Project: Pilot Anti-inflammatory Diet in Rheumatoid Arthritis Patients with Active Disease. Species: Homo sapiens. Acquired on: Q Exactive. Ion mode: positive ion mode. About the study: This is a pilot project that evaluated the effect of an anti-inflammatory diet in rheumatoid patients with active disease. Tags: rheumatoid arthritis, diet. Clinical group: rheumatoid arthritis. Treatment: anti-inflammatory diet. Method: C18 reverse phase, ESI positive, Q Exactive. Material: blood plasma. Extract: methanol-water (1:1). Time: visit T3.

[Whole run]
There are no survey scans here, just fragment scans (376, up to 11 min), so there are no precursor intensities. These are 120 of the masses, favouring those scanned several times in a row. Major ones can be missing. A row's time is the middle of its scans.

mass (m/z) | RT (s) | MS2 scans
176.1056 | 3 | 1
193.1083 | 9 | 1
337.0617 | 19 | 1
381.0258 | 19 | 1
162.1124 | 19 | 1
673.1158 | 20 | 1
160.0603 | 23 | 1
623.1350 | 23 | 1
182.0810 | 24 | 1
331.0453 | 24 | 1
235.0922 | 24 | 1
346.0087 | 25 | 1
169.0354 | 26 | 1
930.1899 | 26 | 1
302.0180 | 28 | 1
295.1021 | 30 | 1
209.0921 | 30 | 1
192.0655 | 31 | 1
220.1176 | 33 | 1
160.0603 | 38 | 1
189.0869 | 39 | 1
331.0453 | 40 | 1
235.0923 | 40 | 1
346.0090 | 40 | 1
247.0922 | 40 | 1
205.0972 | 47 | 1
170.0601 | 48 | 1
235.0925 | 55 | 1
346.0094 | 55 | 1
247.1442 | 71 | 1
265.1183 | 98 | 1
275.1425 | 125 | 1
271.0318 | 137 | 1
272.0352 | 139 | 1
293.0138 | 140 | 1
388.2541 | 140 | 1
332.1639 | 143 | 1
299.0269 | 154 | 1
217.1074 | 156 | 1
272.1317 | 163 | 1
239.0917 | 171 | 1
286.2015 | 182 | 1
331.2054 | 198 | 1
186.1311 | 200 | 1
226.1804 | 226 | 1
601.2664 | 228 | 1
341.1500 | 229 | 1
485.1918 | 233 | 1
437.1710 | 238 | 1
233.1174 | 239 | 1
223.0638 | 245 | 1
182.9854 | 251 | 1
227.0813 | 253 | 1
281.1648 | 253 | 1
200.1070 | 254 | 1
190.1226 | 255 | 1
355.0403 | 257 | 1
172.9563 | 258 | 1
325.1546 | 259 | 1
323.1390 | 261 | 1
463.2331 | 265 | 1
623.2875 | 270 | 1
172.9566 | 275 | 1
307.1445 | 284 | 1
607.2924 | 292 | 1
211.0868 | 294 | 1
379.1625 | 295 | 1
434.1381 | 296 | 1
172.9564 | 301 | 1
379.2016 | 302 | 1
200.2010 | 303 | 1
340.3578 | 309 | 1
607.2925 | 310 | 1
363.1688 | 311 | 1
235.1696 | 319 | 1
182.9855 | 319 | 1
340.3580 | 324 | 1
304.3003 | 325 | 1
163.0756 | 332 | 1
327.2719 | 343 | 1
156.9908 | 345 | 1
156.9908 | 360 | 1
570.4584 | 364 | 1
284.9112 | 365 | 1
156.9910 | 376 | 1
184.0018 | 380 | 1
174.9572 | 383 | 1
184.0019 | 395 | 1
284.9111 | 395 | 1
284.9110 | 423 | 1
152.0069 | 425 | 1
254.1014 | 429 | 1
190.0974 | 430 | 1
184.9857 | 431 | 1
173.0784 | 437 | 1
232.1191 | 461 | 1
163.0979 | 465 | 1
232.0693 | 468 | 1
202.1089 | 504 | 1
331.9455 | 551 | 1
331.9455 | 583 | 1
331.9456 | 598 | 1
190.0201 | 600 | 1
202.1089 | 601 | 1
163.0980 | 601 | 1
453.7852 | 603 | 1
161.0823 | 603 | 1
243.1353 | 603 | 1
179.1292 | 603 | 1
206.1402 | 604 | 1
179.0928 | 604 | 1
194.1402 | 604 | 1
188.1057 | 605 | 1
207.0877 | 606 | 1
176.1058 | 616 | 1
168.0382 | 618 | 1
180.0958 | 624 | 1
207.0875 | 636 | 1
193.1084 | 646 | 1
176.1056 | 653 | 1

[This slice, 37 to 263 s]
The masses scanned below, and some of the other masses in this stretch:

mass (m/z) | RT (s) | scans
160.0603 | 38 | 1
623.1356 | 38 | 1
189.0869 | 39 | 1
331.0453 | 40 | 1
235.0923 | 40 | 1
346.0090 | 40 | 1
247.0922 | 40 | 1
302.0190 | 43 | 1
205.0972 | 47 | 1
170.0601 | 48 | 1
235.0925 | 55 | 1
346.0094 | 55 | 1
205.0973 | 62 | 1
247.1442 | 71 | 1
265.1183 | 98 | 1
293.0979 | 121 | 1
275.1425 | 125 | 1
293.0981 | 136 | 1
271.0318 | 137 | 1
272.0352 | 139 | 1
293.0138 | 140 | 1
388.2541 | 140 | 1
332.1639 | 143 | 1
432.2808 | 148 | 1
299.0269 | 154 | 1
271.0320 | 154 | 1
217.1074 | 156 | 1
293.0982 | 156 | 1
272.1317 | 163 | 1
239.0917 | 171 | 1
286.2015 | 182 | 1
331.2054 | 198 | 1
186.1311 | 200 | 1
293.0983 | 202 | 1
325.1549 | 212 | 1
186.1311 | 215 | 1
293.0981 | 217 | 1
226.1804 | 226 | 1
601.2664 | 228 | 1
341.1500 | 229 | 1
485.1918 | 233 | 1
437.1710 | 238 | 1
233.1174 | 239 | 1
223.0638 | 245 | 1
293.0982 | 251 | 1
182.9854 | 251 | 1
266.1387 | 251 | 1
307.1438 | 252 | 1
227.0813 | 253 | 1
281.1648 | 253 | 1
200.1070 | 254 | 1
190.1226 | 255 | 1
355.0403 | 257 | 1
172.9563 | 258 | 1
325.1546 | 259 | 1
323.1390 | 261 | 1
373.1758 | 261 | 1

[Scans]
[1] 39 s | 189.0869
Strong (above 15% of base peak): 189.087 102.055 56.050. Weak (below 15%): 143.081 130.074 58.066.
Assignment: Ion formula C7H13N2O4+; adduct and structure open. Likely class: Carboxylic acids and derivatives. May be an in-source fragment.
Peak assignments: 56.050 = C3H6N+; 58.066 = C3H8N+; 102.055 = C4H8NO2+; 143.081 = C6H11N2O2+; 189.087 = precursor

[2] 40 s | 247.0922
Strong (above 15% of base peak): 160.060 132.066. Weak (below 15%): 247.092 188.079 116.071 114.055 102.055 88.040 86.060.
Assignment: Ion formula C9H15N2O6+; adduct and structure open. Likely class: Carboxylic acids and derivatives.
Peak assignments: 86.060 = C4H8NO+; 88.040 = C3H6NO2+; 102.055 = C4H8NO2+; 114.055 = C5H8NO2+; 116.071 = C5H10NO2+; 132.066 = C5H10NO3+; 160.060 = C6H10NO4+; 247.092 = precursor
Possible structures (probability): O=C(O)CN(CO)CCN(CC(=O)O)CC(=O)O as [M+H-H2O]+, p=0.17; C=[N+](CCN(CC(=O)O)CC(=O)O)CC(=O)O as [M]+, p=0.06; none of these, p=0.77

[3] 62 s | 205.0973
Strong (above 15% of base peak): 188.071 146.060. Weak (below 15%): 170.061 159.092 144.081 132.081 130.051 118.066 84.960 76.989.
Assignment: C11H12N2O2, seen as [M+H]+. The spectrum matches Tryptophan, NC(Cc1c[nH]c2ccccc12)C(=O)O (MSI level 2). Ambiguous: O=C(O)CNCc1c[nH]c2ccccc12 fits too.
Peak assignments: 118.066 = C8H8N+; 132.081 = C9H10N+; 144.081 = C10H10N+; 146.060 = C9H8NO+; 159.092 = C10H11N2+; 170.061 = C11H8NO+; 188.071 = C11H10NO2+

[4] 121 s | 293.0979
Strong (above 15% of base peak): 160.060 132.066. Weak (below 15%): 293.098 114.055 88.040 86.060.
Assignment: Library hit: EDTA; C10H16N2O8; [M+H]+; O=C(O)CN(CCN(CC(=O)O)CC(=O)O)CC(=O)O. A positional isomer or stereoisomer could give the same spectrum.
Peak assignments: 86.060 = C4H8NO+; 88.040 = C3H6NO2+; 114.055 = C5H8NO2+; 132.066 = C5H10NO3+; 160.060 = C6H10NO4+ (piece *CCN(CC(=O)O)CC(=O)O); 293.098 = precursor

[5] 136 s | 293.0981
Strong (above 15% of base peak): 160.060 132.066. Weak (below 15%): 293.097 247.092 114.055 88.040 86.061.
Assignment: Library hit: EDTA; C10H16N2O8; [M+H]+; OC(=O)CN(CCN(CC(=O)O)CC(=O)O)CC(=O)O.
Peak assignments: 86.061 = C4H8NO+; 88.040 = C3H6NO2+; 114.055 = C5H8NO2+; 132.066 = C5H10NO3+; 160.060 = C6H10NO4+ (piece *CCN(CC(=O)O)CC(=O)O); 247.092 = C9H15N2O6+; 293.097 = precursor

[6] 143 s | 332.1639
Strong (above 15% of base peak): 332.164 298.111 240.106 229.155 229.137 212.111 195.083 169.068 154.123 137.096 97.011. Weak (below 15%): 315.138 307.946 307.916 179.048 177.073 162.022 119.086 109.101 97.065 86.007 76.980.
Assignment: C14H26N3O4S+ fits the precursor's mass; [M+H]+ of C14H25N3O4S. Structure not assigned.
Peak assignments: 86.007 = C3H4NS+; 97.011 = C5H5S+; 97.065 = C6H9O+; 109.101 = C8H13+; 119.086 = C9H11+; 137.096 = C9H13O+; 154.123 = C9H16NO+; 162.022 = C5H8NO3S+; 169.068 = C9H13OS+; 177.073 = C11H13S+; 179.048 = C5H11N2O3S+; 195.083 = C11H15OS+; 212.111 = C11H18NOS+; 229.137 = C11H21N2OS+; 229.155 = C11H21N2O3+; 240.106 = C12H18NO2S+; 315.138 = C14H23N2O4S+; 332.164 = precursor

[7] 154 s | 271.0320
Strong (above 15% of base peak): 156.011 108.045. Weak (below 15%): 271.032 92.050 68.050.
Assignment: Putatively sulfamethizole (C9H10N4O2S2, [M+H]+): Cc1nnc(NS(=O)(=O)c2ccc(N)cc2)s1.
Peak assignments: 92.050 = C6H6N+ (piece *c1ccc(N)cc1); 108.045 = C6H6NO+; 156.011 = C6H6NO2S+ (piece *S(=O)(=O)c1ccc(N)cc1); 271.032 = precursor

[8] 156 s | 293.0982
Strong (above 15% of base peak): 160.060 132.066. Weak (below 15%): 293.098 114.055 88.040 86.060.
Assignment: C10H16N2O8, seen as [M+H]+. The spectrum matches EDTA, O=C(O)CN(CCN(CC(=O)O)CC(=O)O)CC(=O)O (MSI level 2).
Peak assignments: 86.060 = C4H8NO+; 88.040 = C3H6NO2+; 114.055 = C5H8NO2+; 132.066 = C5H10NO3+; 160.060 = C6H10NO4+ (piece *CCN(CC(=O)O)CC(=O)O); 293.098 = precursor

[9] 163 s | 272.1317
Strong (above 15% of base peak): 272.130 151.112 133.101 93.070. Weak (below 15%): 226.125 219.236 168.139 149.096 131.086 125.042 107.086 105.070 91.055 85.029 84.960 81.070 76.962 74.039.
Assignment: Ion formula probably C13H22NO3S+.
Peak assignments: 81.070 = C6H9+; 85.029 = C4H5O2+; 91.055 = C7H7+; 93.070 = C7H9+; 105.070 = C8H9+; 107.086 = C8H11+; 125.042 = C7H9S+; 131.086 = C10H11+; 133.101 = C10H13+; 149.096 = C10H13O+; 151.112 = C10H15O+; 168.139 = C10H18NO+; 226.125 = C12H20NOS+; 272.130 = precursor

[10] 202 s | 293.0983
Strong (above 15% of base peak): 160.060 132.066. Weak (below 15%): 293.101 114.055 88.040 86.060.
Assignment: Putatively EDTA (C10H16N2O8, [M+H]+): O=C(O)CN(CCN(CC(=O)O)CC(=O)O)CC(=O)O.
Peak assignments: 86.060 = C4H8NO+; 88.040 = C3H6NO2+; 114.055 = C5H8NO2+; 132.066 = C5H10NO3+; 160.060 = C6H10NO4+ (piece *CCN(CC(=O)O)CC(=O)O); 293.101 = precursor

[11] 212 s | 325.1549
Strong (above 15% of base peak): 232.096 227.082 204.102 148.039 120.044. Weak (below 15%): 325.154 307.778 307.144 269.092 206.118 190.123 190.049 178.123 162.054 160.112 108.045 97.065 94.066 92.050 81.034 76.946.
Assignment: Neutral formula C19H20N2O3 ([M+H]+); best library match Oxyphenbutazone, SMILES CCCCC1C(=O)N(c2ccccc2)N(c2ccc(O)cc2)C1=O.
Peak assignments: 81.034 = C5H5O+; 92.050 = C6H6N+; 94.066 = C6H8N+; 108.045 = C6H6NO+; 120.044 = C7H6NO+; 148.039 = C8H6NO2+; 160.112 = C11H14N+; 162.054 = C9H8NO2+; 178.123 = C11H16NO+; 190.049 = C10H8NO3+; 190.123 = C12H16NO+; 204.102 = C12H14NO2+; 206.118 = C12H16NO2+; 227.082 = C13H11N2O2+; 232.096 = C13H14NO3+; 325.154 = precursor

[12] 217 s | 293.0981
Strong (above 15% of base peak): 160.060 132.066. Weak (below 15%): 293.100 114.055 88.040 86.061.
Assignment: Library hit: EDTA; C10H16N2O8; [M+H]+; O=C(O)CN(CCN(CC(=O)O)CC(=O)O)CC(=O)O. No standard was run, so an isomer is possible.
Peak assignments: 86.061 = C4H8NO+; 88.040 = C3H6NO2+; 114.055 = C5H8NO2+; 132.066 = C5H10NO3+; 160.060 = C6H10NO4+ (piece *CCN(CC(=O)O)CC(=O)O); 293.100 = precursor

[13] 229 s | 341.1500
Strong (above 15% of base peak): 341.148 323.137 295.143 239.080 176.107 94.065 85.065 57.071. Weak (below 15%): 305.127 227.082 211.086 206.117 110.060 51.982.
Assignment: C19H21N2O4+; most likely C19H20N2O4 as [M+H]+. No structure assigned.
Peak assignments: 57.071 = C4H9+; 85.065 = C5H9O+; 94.065 = C6H8N+; 110.060 = C6H8NO+; 176.107 = C11H14NO+; 206.117 = C12H16NO2+; 211.086 = C13H11N2O+; 227.082 = C13H11N2O2+; 295.143 = C18H19N2O2+; 305.127 = C19H17N2O2+; 341.148 = precursor
Possible structures for C19H20N2O4 [M+H]+ (probability): CCCCC1(O)C(=O)N(c2ccccc2)N(c2ccc(O)cc2)C1=O, p=0.20; 3-[[3-(3-methylbutanoylamino)benzoyl]amino]benzoic acid, CC(C)CC(=O)Nc1cccc(C(=O)Nc2cccc(C(=O)O)c2)c1, p=0.07; none of these, p=0.73

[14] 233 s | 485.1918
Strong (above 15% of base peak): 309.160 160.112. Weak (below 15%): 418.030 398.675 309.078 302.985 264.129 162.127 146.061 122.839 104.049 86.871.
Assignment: Neutral losses: C6H8O6 to 309.160. Fragments with one fitting formula: 162.127 C11H16N+, 160.112 C11H14N+, 104.049 C7H6N+.

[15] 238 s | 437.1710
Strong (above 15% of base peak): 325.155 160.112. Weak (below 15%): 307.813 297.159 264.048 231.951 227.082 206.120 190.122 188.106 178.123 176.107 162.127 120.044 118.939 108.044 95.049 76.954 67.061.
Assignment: Tentative formulas, best first: C24H25N2O6+ 0.65. The first would be C24H24N2O6 as [M+H]+. If C24H25N2O6+: fragments: 325.155 C19H21N2O3+, 297.159 C18H21N2O2+, 227.082 C13H11N2O2+, 190.122 C12H16NO+, 188.106 C12H14NO+, 178.123 C11H16NO+, 176.107 C11H14NO+, 162.127 C11H16N+, 160.112 C11H14N+, 120.044 C7H6NO+, 108.044 C6H6NO+, 95.049 C6H7O+.

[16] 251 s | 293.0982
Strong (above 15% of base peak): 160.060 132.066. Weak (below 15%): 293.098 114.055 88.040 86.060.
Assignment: EDTA, C10H16N2O8, [M+H]+, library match (level 2). SMILES O=C(O)CN(CCN(CC(=O)O)CC(=O)O)CC(=O)O.
Peak assignments: 86.060 = C4H8NO+; 88.040 = C3H6NO2+; 114.055 = C5H8NO2+; 132.066 = C5H10NO3+; 160.060 = C6H10NO4+ (piece *CCN(CC(=O)O)CC(=O)O); 293.098 = precursor

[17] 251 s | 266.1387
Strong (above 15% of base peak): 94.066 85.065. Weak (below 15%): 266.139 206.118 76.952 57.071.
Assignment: Ion formula probably C14H20NO4+.
Peak assignments: 57.071 = C4H9+; 85.065 = C5H9O+; 94.066 = C6H8N+; 206.118 = C12H16NO2+; 266.139 = precursor

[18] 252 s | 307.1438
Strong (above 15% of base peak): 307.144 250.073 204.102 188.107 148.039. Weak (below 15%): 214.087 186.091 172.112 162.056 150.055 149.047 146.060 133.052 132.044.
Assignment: Ion formula probably C19H19N2O2+.
Peak assignments: 132.044 = C8H6NO+; 146.060 = C9H8NO+; 148.039 = C8H6NO2+; 150.055 = C8H8NO2+; 162.056 = C9H8NO2+; 172.112 = C12H14N+; 186.091 = C12H12NO+; 188.107 = C12H14NO+; 204.102 = C12H14NO2+; 214.087 = C13H12NO2+; 250.073 = C15H10N2O2+•; 307.144 = precursor

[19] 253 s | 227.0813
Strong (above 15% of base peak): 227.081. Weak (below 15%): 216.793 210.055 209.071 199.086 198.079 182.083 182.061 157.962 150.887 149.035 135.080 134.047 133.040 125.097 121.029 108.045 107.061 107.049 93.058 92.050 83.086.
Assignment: C13H11N2O2+; most likely C13H10N2O2 as [M+H]+. No structure assigned.
Peak assignments: 92.050 = C6H6N+; 107.049 = C7H7O+; 107.061 = C6H7N2+; 108.045 = C6H6NO+; 121.029 = C7H5O2+; 133.040 = C7H5N2O+; 134.047 = C7H6N2O+•; 149.035 = C7H5N2O2+; 182.061 = C12H8NO+; 198.079 = C12H10N2O+•; 199.086 = C12H11N2O+; 209.071 = C13H9N2O+; 210.055 = C13H8NO2+; 227.081 = precursor
Possible structures for C13H10N2O2 [M+H]+ (probability): 8-hydroxy-5,11-dihydrobenzo[b][1,4]benzodiazepin-6-one, O=C1Nc2ccccc2Nc2ccc(O)cc21, p=0.11; 2-(4-hydroxyphenyl)-1H-indazol-3-one, O=c1c2ccccc2[nH]n1-c1ccc(O)cc1, p=0.05; 3-(4-hydroxyphenyl)-1H-benzimidazol-2-one, O=c1[nH]c2ccccc2n1-c1ccc(O)cc1, p=0.04; none of these, p=0.80

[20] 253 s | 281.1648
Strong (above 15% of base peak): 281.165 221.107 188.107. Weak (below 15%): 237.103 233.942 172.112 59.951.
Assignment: C18H21N2O+; most likely C18H20N2O as [M+H]+. No structure assigned.
Peak assignments: 172.112 = C12H14N+; 188.107 = C12H14NO+; 221.107 = C15H13N2+; 237.103 = C15H13N2O+; 281.165 = precursor

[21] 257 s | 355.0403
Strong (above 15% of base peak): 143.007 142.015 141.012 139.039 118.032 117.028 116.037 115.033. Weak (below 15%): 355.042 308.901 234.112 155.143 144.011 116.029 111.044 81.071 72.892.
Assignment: Fragments with one fitting formula: 139.039 C7H7O3+, 111.044 C6H7O2+.

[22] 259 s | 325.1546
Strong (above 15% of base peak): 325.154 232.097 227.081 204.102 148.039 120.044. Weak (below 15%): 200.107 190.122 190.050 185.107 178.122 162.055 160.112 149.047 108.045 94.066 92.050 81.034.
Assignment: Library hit: Oxyphenbutazone; C19H20N2O3; [M+H]+; C1(=O)C(CCCC)C(=O)N(c2ccccc2)N1c1ccc(O)cc1. Isomers are not excluded.
Peak assignments: 81.034 = C5H5O+; 92.050 = C6H6N+; 94.066 = C6H8N+; 108.045 = C6H6NO+; 120.044 = C7H6NO+; 148.039 = C8H6NO2+; 160.112 = C11H14N+; 162.055 = C9H8NO2+; 178.122 = C11H16NO+; 190.050 = C10H8NO3+; 190.122 = C12H16NO+; 200.107 = C13H14NO+; 204.102 = C12H14NO2+; 227.081 = C13H11N2O2+; 232.097 = C13H14NO3+; 325.154 = precursor

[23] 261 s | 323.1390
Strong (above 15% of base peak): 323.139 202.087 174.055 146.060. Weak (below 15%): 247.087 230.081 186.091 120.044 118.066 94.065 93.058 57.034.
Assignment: Ion formula C19H19N2O3+; adduct and structure open.
Peak assignments: 57.034 = C3H5O+; 93.058 = C6H7N+•; 94.065 = C6H8N+; 118.066 = C8H8N+; 120.044 = C7H6NO+; 146.060 = C9H8NO+; 174.055 = C10H8NO2+; 186.091 = C12H12NO+; 202.087 = C12H12NO2+; 230.081 = C13H12NO3+; 247.087 = C16H11N2O+; 323.139 = precursor

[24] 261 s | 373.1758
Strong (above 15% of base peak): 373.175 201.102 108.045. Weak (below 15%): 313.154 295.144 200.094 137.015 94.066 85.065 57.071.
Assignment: C20H25N2O5+; most likely C20H24N2O5 as [M+H]+. No structure assigned.
Peak assignments: 57.071 = C4H9+; 85.065 = C5H9O+; 94.066 = C6H8N+; 108.045 = C6H6NO+; 201.102 = C12H13N2O+; 295.144 = C18H19N2O2+; 313.154 = C18H21N2O3+; 373.175 = precursor
Possible structures for C20H24N2O5 [M+H]+ (probability): diamfenetide, CC(=O)Nc1ccc(OCCOCCOc2ccc(NC(C)=O)cc2)cc1, p=0.50; none of these, p=0.50

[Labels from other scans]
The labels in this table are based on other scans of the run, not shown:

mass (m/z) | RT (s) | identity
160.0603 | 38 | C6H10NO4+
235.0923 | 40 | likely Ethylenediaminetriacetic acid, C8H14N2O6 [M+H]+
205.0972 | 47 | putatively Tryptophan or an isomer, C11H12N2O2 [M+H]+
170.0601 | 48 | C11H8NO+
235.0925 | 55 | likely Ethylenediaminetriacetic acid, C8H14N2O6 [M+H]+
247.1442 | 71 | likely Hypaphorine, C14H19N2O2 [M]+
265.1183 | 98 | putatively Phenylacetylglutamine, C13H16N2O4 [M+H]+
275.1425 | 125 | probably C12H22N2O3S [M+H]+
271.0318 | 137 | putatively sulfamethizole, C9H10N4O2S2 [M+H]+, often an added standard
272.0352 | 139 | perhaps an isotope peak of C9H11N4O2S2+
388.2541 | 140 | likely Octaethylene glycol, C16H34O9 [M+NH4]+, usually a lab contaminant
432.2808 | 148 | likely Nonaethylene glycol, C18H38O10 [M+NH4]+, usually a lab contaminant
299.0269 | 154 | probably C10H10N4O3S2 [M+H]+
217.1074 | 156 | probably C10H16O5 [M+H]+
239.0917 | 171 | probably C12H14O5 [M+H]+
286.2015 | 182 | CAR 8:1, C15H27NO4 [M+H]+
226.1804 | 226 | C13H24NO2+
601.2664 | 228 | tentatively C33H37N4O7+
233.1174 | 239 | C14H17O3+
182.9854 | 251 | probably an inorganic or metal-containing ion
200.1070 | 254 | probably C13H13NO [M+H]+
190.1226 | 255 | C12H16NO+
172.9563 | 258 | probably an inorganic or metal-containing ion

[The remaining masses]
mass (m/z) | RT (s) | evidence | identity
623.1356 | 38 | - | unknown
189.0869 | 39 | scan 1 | C7H13N2O4+
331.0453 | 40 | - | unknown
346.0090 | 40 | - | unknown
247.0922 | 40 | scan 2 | C9H15N2O6+
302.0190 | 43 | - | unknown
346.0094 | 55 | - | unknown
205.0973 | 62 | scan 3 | putatively Tryptophan or an isomer, C11H12N2O2 [M+H]+
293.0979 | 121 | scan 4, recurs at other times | putatively EDTA, C10H16N2O8 [M+H]+, usually a lab contaminant (perhaps background, or a peak's tail)
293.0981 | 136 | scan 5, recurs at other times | putatively EDTA, C10H16N2O8 [M+H]+, usually a lab contaminant (perhaps background, or a peak's tail)
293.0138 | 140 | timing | probably [M+Na]+ of the molecule that gives 271.0318 (putatively sulfamethizole), often an added standard
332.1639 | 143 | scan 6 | probably C14H25N3O4S [M+H]+
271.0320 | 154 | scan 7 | putatively sulfamethizole, C9H10N4O2S2 [M+H]+, often an added standard
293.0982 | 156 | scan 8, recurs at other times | putatively EDTA, C10H16N2O8 [M+H]+, usually a lab contaminant (perhaps background, or a peak's tail)
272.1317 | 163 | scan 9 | tentatively C13H22NO3S+
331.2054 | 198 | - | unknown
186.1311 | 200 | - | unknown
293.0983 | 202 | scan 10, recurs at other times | putatively EDTA, C10H16N2O8 [M+H]+, usually a lab contaminant (perhaps background, or a peak's tail)
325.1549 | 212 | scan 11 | putatively Oxyphenbutazone, C19H20N2O3 [M+H]+
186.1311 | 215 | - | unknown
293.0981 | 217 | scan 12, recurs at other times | putatively EDTA, C10H16N2O8 [M+H]+, usually a lab contaminant (perhaps background, or a peak's tail)
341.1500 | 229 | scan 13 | probably C19H20N2O4 [M+H]+
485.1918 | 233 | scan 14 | unknown
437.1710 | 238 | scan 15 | unknown
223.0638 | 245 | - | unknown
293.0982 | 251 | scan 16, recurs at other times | putatively EDTA, C10H16N2O8 [M+H]+, usually a lab contaminant (perhaps background, or a peak's tail)
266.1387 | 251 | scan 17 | tentatively C14H20NO4+
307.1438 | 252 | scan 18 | tentatively C19H19N2O2+
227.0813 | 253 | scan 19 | probably C13H10N2O2 [M+H]+
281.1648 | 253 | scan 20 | probably C18H20N2O [M+H]+
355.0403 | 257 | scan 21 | unknown
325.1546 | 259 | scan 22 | putatively Oxyphenbutazone, C19H20N2O3 [M+H]+
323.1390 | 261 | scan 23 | C19H19N2O3+
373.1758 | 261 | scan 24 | probably C20H24N2O5 [M+H]+

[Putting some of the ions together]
- At 137 s, 2 masses probably come from one molecule, putatively sulfamethizole (C9H10N4O2S2), often an added standard: 271.0318 [M+H]+ and 293.0138 [M+Na]+.